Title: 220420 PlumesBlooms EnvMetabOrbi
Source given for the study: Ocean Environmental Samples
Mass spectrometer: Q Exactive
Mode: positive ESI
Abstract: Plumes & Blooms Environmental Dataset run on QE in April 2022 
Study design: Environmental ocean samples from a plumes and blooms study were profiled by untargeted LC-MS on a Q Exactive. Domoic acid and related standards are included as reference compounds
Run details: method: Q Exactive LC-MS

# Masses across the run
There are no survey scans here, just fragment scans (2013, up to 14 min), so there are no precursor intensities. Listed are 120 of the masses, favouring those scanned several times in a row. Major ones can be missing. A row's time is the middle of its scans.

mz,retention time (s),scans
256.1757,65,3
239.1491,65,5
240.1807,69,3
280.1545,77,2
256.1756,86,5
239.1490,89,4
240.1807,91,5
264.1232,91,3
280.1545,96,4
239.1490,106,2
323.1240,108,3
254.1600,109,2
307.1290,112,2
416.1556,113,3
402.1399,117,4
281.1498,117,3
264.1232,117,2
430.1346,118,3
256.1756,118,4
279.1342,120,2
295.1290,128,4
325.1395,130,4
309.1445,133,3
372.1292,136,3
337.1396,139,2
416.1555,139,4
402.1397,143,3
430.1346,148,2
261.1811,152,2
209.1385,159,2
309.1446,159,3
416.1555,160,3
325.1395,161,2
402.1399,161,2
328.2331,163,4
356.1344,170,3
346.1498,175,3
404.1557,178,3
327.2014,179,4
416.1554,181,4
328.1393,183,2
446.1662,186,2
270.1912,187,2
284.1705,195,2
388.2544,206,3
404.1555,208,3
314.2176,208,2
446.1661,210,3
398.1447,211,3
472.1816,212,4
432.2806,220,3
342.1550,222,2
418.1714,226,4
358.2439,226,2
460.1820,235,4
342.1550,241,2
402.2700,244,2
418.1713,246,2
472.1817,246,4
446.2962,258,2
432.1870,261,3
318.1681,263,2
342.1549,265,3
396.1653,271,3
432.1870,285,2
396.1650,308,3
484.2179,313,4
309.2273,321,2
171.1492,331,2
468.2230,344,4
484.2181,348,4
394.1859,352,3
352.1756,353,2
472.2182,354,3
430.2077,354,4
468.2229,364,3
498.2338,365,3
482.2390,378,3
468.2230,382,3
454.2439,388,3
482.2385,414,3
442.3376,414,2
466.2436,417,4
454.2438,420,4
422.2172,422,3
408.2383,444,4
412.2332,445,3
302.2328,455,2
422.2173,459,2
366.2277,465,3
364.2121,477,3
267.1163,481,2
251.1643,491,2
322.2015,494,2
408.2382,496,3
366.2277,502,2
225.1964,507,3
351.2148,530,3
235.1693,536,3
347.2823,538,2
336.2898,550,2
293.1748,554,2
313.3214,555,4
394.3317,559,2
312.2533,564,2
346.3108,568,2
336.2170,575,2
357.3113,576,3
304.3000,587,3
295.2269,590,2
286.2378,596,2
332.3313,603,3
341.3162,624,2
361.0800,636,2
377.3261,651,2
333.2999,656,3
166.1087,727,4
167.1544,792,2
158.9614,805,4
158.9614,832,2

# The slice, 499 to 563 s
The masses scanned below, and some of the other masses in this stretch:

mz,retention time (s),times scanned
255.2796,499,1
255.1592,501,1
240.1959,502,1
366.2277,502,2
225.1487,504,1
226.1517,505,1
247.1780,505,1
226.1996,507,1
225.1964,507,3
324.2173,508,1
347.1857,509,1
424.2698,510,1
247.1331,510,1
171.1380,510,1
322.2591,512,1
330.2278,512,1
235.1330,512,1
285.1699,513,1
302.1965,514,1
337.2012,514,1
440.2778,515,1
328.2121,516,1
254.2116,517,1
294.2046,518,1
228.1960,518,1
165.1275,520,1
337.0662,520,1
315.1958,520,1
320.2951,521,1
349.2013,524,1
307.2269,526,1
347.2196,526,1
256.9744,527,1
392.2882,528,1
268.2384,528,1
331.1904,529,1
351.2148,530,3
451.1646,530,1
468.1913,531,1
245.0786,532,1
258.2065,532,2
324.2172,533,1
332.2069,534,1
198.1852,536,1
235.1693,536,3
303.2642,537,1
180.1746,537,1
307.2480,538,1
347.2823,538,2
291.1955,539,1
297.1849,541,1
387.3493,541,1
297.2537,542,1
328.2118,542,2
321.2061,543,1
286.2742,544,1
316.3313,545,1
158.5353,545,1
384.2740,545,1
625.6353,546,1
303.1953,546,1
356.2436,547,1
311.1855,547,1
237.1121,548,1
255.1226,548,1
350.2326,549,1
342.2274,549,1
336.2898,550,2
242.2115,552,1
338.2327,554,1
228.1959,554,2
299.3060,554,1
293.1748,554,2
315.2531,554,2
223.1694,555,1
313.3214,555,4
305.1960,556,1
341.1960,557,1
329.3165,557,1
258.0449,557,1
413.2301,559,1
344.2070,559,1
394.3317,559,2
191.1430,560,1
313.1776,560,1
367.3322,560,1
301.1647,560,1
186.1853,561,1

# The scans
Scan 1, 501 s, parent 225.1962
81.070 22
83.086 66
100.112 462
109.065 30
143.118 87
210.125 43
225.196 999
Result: [M+H]+ of C13H24N2O: Dicyclohexylurea, O=C(NC1CCCCC1)NC1CCCCC1. (p = 0.96). Class: Organic carbonic acids and derivatives.
Candidates for C13H24N2O [M+H]+, with the chance of each:
- Dicyclohexylurea, O=C(NC1CCCCC1)NC1CCCCC1 0.96
- something else 0.04
Peak formulas, by exact mass:
- 81.070: C6H9+
- 83.086: C6H11+
- 100.112: C6H14N+
- 109.065: C7H9O+
- 143.118: C7H15N2O+ loss of C6H10
- 225.196: C13H25N2O+ (precursor)

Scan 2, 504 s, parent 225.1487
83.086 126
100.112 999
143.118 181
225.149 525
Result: The ion is C13H21O3+. This scan alone may not settle the call.

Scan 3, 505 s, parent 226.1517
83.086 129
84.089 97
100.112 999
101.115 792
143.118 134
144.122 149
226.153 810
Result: Tentative composition C13H21O3+. The selected precursor is its M+1 isotope peak.

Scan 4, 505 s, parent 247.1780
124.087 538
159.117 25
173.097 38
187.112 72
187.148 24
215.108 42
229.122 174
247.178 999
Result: Elutes with scan 1, and the two masses fit one molecule, C13H24N2O, as [M+H]+ there and [M+Na]+ here. That would make the ion C13H24N2NaO+.

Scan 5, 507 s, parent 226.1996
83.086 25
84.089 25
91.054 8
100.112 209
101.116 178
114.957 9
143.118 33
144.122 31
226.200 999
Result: [M+H]+ of C13H24N2O: Dicyclohexylurea, O=C(NC1CCCCC1)NC1CCCCC1. (p = 0.91) Class: Organic carbonic acids and derivatives. The selected precursor is its M+1 isotope peak.

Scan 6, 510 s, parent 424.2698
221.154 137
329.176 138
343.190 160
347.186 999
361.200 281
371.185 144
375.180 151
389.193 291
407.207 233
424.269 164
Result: Ion C23H38NO6+, likely [M+NH4]+ of C23H34O6; structure open. (p = 0.85).
Peak formulas, by exact mass:
- 221.154: C14H21O2+
- 329.176: C20H25O4+
- 343.190: C21H27O4+
- 347.186: C20H27O5+
- 424.269: C23H38NO6+ (precursor)

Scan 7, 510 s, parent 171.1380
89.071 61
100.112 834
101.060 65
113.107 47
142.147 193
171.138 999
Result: Ion C10H19O2+, likely [M+H]+ of C10H18O2; structure open. Some main peaks are unassigned, so the spectrum may be mixed.

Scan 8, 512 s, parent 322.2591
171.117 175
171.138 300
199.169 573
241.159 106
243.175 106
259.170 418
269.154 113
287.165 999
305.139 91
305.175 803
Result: The ion is C16H36NO5+. Some main peaks are unassigned, so the spectrum may be mixed.

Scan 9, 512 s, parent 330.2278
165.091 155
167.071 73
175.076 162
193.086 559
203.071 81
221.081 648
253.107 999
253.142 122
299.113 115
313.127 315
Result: Tentative composition C17H32NO5+. Some main peaks are unassigned, so the spectrum may be mixed.

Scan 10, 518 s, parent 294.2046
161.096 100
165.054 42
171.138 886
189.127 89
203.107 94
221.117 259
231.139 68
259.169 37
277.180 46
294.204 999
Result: Ion C15H29NNaO3+, likely [M+Na]+ of C15H29NO3; structure open. Another ion of the same compound would help confirm this. (p = 0.88).
Peak formulas, by exact mass:
- 161.096: C11H13O+
- 171.138: C10H19O2+
- 189.127: C13H17O+
- 294.204: C15H29NNaO3+ (precursor)

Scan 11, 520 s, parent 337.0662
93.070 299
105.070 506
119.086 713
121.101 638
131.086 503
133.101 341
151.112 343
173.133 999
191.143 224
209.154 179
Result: Fragments with one fitting formula: 133.101 C10H13+, 131.086 C10H11+, 121.101 C9H13+, 119.086 C9H11+, 105.070 C8H9+, 93.070 C7H9+. Formula: undetermined. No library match.

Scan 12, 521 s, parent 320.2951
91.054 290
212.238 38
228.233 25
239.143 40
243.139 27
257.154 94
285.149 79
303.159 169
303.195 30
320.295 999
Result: Tentative composition C21H38NO+.

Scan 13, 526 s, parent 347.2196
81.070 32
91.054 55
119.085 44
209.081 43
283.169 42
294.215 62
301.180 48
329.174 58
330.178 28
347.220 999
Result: The ion is C19H32NaO4+. Another ion of the same compound would help confirm this.

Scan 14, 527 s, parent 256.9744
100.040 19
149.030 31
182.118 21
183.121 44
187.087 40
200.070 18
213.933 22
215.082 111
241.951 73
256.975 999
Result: Formula: undetermined. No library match.

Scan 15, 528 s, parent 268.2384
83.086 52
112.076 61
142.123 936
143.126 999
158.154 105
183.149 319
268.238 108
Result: Fragments with one fitting formula: 158.154 C9H20NO+, 142.123 C8H16NO+, 112.076 C6H10NO+, 83.086 C6H11+. Formula: undetermined. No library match.

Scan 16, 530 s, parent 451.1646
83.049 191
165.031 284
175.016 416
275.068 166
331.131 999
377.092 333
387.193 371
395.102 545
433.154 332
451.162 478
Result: Mass differences fit H2O to 433.154, C4H8 to 395.102. Tentative formulas, best first: C19H33O8P2+, score 0.83; C24H29NaO5P+, score 0.15. Top candidate: [M+H]+ of C19H32O8P2. Under C19H33O8P2+: assigned ions: 433.154 C19H31O7P2+, 395.102 C15H25O8P2+, 377.092 C15H23O7P2+, 175.016 C6H8O4P+, 165.031 C5H10O4P+, 83.049 C5H7O+. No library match.

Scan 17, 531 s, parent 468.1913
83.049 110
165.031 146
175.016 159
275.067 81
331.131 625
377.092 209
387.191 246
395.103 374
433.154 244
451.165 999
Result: Mass differences fit NH3 to 451.165, H2O + NH3 to 433.154. Fragments with one fitting formula: 83.049 C5H7O+. Formula: undetermined. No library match.

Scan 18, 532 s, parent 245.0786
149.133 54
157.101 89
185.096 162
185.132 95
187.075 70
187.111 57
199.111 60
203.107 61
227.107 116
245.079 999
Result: The ion is C12H14NaO4+. Another ion of the same compound would help confirm this.

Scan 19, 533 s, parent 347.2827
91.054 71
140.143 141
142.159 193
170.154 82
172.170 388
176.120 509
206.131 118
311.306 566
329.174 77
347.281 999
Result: Mass differences fit HCl to 311.306. Fragments with one fitting formula: 172.170 C10H22NO+, 170.154 C10H20NO+, 142.159 C9H20N+, 140.143 C9H18N+, 91.054 C7H7+. Formula: undetermined. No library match.

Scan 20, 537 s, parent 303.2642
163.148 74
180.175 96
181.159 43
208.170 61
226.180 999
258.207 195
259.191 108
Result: Tentative composition C16H35N2O3+. (p = 0.60).
Peak formulas, by exact mass:
- 163.148: C12H19+
- 208.170: C13H22NO+
- 226.180: C13H24NO2+
- 258.207: C14H28NO3+ loss of C2H7N

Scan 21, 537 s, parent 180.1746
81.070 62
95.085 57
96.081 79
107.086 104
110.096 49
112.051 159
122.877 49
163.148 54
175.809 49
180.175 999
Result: Ion C12H22N+, likely [M+H]+ of C12H21N; structure open. (p = 0.82).
Candidates for C12H21N [M+H]+, with the chance of each:
- rimantadine, CC(N)C12CC3CC(CC(C3)C1)C2 0.08
- 2,3,4,4a,4b,5,6,7,8,8a,9,9a-dodecahydro-1H-carbazole, C1CCC2C(C1)NC1CCCCC12 0.05
- Memantine, CC12CC3CC(C)(C1)CC(N)(C3)C2 0.05
- something else 0.82
Peak formulas, by exact mass:
- 81.070: C6H9+ loss of C6H13N
- 95.085: C7H11+ loss of C5H11N
- 96.081: C6H10N+ loss of C6H12
- 107.086: C8H11+ loss of C4H11N
- 110.096: C7H12N+ loss of C5H10
- 163.148: C12H19+ loss of NH3
- 180.175: C12H22N+ (precursor)

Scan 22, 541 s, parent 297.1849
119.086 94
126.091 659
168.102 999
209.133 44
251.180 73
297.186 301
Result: The ion is C20H25O2+. Some main peaks are unassigned, so the spectrum may be mixed.

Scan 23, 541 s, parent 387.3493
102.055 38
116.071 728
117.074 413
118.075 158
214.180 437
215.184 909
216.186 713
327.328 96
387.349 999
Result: Tentative composition C22H45N2O3+. The selected precursor is its M+2 isotope peak.

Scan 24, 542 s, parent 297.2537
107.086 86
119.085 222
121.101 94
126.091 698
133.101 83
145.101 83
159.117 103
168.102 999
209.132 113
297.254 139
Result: Ion C17H33N2O2+, likely [M+H]+ of C17H32N2O2; structure open. (p = 0.89).
Peak formulas, by exact mass:
- 107.086: C8H11+
- 119.085: C9H11+
- 121.101: C9H13+
- 126.091: C7H12NO+
- 133.101: C10H13+
- 145.101: C11H13+
- 159.117: C12H15+
- 168.102: C9H14NO2+
- 297.254: C17H33N2O2+ (precursor)

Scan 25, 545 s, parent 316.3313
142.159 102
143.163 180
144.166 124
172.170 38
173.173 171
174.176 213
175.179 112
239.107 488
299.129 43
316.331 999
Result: Fragments with one fitting formula: 172.170 C10H22NO+, 142.159 C9H20N+. Formula: undetermined. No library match.

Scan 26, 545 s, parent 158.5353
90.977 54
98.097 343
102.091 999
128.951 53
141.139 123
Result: Formula: undetermined. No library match.

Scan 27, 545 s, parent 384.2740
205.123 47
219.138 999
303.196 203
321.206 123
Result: Ion C21H38NO5+, likely [M+NH4]+ of C21H34O5; structure open. Some main peaks are unassigned, so the spectrum may be mixed.

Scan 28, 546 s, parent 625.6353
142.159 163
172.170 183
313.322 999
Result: Tentative composition C38H81N4O2+. (p = 0.69).
Peak formulas, by exact mass:
- 142.159: C9H20N+
- 172.170: C10H22NO+
- 313.322: C19H41N2O+

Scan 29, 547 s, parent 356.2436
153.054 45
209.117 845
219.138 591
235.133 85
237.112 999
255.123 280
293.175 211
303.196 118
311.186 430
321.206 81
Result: Ion C19H34NO5+, likely [M+NH4]+ of C19H30O5; structure open. (p = 0.82).
Peak formulas, by exact mass:
- 153.054: C8H9O3+
- 209.117: C12H17O3+
- 255.123: C13H19O5+
- 293.175: C17H25O4+
- 303.196: C19H27O3+ loss of 2 H2O + NH3
- 311.186: C17H27O5+ loss of C2H7N
- 321.206: C19H29O4+ loss of H2O + NH3

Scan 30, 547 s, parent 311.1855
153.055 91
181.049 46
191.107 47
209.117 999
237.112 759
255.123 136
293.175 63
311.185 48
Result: Tentative composition C17H27O5+. (p = 0.83).
Peak formulas, by exact mass:
- 153.055: C8H9O3+
- 181.049: C9H9O4+
- 191.107: C12H15O2+
- 209.117: C12H17O3+
- 237.112: C13H17O4+ loss of C4H10O
- 255.123: C13H19O5+ loss of C4H8
- 293.175: C17H25O4+ loss of H2O
- 311.185: C17H27O5+ (precursor)

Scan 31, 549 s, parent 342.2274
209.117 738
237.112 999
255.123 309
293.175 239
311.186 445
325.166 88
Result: Ion C18H32NO5+, likely [M+NH4]+ of C18H28O5; structure open. (p = 0.83).
Peak formulas, by exact mass:
- 209.117: C12H17O3+
- 255.123: C13H19O5+ loss of C5H13N
- 293.175: C17H25O4+
- 311.186: C17H27O5+ loss of CH5N

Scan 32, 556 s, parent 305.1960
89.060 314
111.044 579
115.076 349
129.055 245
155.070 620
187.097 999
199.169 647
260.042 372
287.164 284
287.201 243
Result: Ion C15H29O6+, likely [M+H]+ of C15H28O6; structure open. (p = 0.97).
Peak formulas, by exact mass:
- 89.060: C4H9O2+
- 111.044: C6H7O2+
- 115.076: C6H11O2+
- 129.055: C6H9O3+
- 155.070: C8H11O3+
- 187.097: C9H15O4+
- 199.169: C12H23O2+

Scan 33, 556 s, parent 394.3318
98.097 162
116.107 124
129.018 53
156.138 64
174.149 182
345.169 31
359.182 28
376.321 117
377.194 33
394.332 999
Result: Ion C24H44NO3+, likely [M+H]+ of C24H43NO3; structure open. (p = 0.86).
Peak formulas, by exact mass:
- 98.097: C6H12N+
- 116.107: C6H14NO+
- 156.138: C9H18NO+
- 174.149: C9H20NO2+
- 376.321: C24H42NO2+ loss of H2O
- 394.332: C24H44NO3+ (precursor)

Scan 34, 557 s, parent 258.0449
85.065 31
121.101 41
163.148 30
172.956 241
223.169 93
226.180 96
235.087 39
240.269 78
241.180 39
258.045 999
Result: Fragments with one fitting formula: 85.065 C5H9O+. Formula: undetermined. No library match.

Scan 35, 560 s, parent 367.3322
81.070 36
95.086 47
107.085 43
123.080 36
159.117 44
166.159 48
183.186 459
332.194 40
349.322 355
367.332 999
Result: Tentative composition C22H43N2O2+. (p = 0.90).
Peak formulas, by exact mass:
- 81.070: C6H9+
- 95.086: C7H11+
- 107.085: C8H11+
- 123.080: C8H11O+
- 159.117: C12H15+
- 166.159: C11H20N+
- 183.186: C11H23N2+
- 349.322: C22H41N2O+ loss of H2O
- 367.332: C22H43N2O2+ (precursor)

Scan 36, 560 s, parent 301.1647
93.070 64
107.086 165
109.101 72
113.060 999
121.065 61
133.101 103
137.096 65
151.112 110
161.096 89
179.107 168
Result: Ion C15H25O6+, likely [M+H]+ of C15H24O6; structure open. (p = 0.83).
Candidates for C15H24O6 [M+H]+, with the chance of each:
- 9-[2-(2-methylprop-2-enoyloxy)ethoxy]-9-oxononanoic acid, C=C(C)C(=O)OCCOC(=O)CCCCCCCC(=O)O 0.26
- 2-[2-(2-prop-2-enoyloxypropoxy)propoxy]propyl prop-2-enoate, C=CC(=O)OCC(C)OCC(C)OCC(C)OC(=O)C=C 0.16
- C=C(C)C(=O)OCCOCCCOCCOC(=O)C(=C)C 0.04
- something else 0.54
Peak formulas, by exact mass:
- 93.070: C7H9+
- 107.086: C8H11+
- 109.101: C8H13+
- 113.060: C6H9O2+
- 121.065: C8H9O+
- 133.101: C10H13+
- 137.096: C9H13O+
- 151.112: C10H15O+
- 161.096: C11H13O+
- 179.107: C11H15O2+

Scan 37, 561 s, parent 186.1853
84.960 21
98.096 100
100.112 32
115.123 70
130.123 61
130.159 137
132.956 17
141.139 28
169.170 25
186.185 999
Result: Ion C11H24NO+, likely [M+H]+ of C11H23NO; structure open. (p = 0.94).
Candidates for C11H23NO [M+H]+, with the chance of each:
- N,N-dibutylpropanamide, CCCCN(CCCC)C(=O)CC 0.39
- something else 0.61
Peak formulas, by exact mass:
- 98.096: C6H12N+ loss of C5H12O
- 100.112: C6H14N+ loss of C5H10O
- 130.123: C7H16NO+ loss of C4H8
- 130.159: C8H20N+ loss of C3H4O
- 186.185: C11H24NO+ (precursor)

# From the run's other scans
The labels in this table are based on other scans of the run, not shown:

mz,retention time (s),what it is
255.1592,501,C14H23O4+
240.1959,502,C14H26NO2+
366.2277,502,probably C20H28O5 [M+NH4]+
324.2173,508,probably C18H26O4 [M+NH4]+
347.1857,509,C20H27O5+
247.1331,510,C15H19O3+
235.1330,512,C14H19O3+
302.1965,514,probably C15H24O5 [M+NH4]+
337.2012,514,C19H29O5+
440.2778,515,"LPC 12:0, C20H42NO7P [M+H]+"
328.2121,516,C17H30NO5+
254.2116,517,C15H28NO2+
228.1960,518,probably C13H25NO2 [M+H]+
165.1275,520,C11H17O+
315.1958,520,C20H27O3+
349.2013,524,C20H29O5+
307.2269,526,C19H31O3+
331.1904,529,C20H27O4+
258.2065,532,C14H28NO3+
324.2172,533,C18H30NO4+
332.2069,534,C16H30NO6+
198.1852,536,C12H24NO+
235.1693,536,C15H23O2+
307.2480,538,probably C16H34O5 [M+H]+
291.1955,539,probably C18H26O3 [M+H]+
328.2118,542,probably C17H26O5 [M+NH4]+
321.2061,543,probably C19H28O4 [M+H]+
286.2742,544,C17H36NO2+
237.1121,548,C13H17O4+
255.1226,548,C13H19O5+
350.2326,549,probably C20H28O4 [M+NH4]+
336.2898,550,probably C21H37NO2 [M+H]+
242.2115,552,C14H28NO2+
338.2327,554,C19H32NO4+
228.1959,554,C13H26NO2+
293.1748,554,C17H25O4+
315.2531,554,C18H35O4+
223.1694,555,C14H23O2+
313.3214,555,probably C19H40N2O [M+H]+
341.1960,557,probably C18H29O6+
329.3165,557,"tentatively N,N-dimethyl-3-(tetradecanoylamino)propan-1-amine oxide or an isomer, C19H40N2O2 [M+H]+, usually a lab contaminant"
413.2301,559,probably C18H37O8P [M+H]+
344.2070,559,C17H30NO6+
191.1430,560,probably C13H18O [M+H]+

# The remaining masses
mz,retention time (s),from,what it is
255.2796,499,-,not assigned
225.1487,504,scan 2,probably C13H21O3+
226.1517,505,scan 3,perhaps an isotope peak of C13H21O3+
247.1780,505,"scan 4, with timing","probably [M+Na]+ of the molecule that gives 225.1964 (Dicyclohexylurea), usually a lab contaminant"
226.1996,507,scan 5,perhaps an isotope peak of C13H25N2O+
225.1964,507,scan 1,"Dicyclohexylurea, C13H24N2O [M+H]+, usually a lab contaminant"
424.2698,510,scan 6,probably C23H34O6 [M+NH4]+
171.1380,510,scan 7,probably C10H18O2 [M+H]+ (the spectrum may be mixed)
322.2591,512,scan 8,probably C16H36NO5+ (the spectrum may be mixed)
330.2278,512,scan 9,tentatively C17H32NO5+ (the spectrum may be mixed)
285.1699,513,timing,probably [M+H]+ of the molecule that gives 302.1965 (C15H24O5)
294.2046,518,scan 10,probably C15H29NO3 [M+Na]+
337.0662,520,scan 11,not assigned
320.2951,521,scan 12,tentatively C21H38NO+
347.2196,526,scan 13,probably C19H32NaO4+
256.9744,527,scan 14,not assigned
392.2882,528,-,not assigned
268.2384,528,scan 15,not assigned
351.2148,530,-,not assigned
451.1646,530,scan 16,not assigned
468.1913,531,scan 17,not assigned
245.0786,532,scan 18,probably C12H14NaO4+
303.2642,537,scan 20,tentatively C16H35N2O3+
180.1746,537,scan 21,probably C12H21N [M+H]+
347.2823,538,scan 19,not assigned
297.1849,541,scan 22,probably C20H25O2+ (the spectrum may be mixed)
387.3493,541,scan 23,perhaps an isotope peak of C22H45N2O3+
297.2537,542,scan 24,probably C17H32N2O2 [M+H]+
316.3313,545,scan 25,not assigned
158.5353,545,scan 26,not assigned
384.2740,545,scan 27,probably C21H34O5 [M+NH4]+ (the spectrum may be mixed)
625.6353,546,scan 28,tentatively C38H81N4O2+
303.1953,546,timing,probably [M+H-2H2O]+ of the molecule that gives 356.2436 (C19H30O5)
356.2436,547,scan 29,probably C19H30O5 [M+NH4]+
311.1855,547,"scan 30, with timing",probably [M+H]+ of the molecule that gives 328.2118 (C17H26O5)
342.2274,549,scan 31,probably C18H28O5 [M+NH4]+
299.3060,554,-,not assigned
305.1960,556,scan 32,probably C15H28O6 [M+H]+
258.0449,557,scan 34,not assigned
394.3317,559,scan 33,probably C24H43NO3 [M+H]+
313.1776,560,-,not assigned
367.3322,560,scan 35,tentatively C22H43N2O2+
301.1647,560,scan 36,probably C15H24O6 [M+H]+
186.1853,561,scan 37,probably C11H23NO [M+H]+

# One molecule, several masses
- At 507 s, 2 masses probably come from one molecule, Dicyclohexylurea (C13H24N2O), usually a lab contaminant: 225.1964 [M+H]+ and 247.1780 [M+Na]+.
- At 514 s, 2 masses probably come from one molecule, C15H24O5: 302.1965 [M+NH4]+ and 285.1699 [M+H]+.
- At 542 s, 2 masses probably come from one molecule, C17H26O5: 328.2118 [M+NH4]+ and 311.1855 [M+H]+.
- At 547 s, 2 masses probably come from one molecule, C19H30O5: 356.2436 [M+NH4]+ and 303.1953 [M+H-2H2O]+.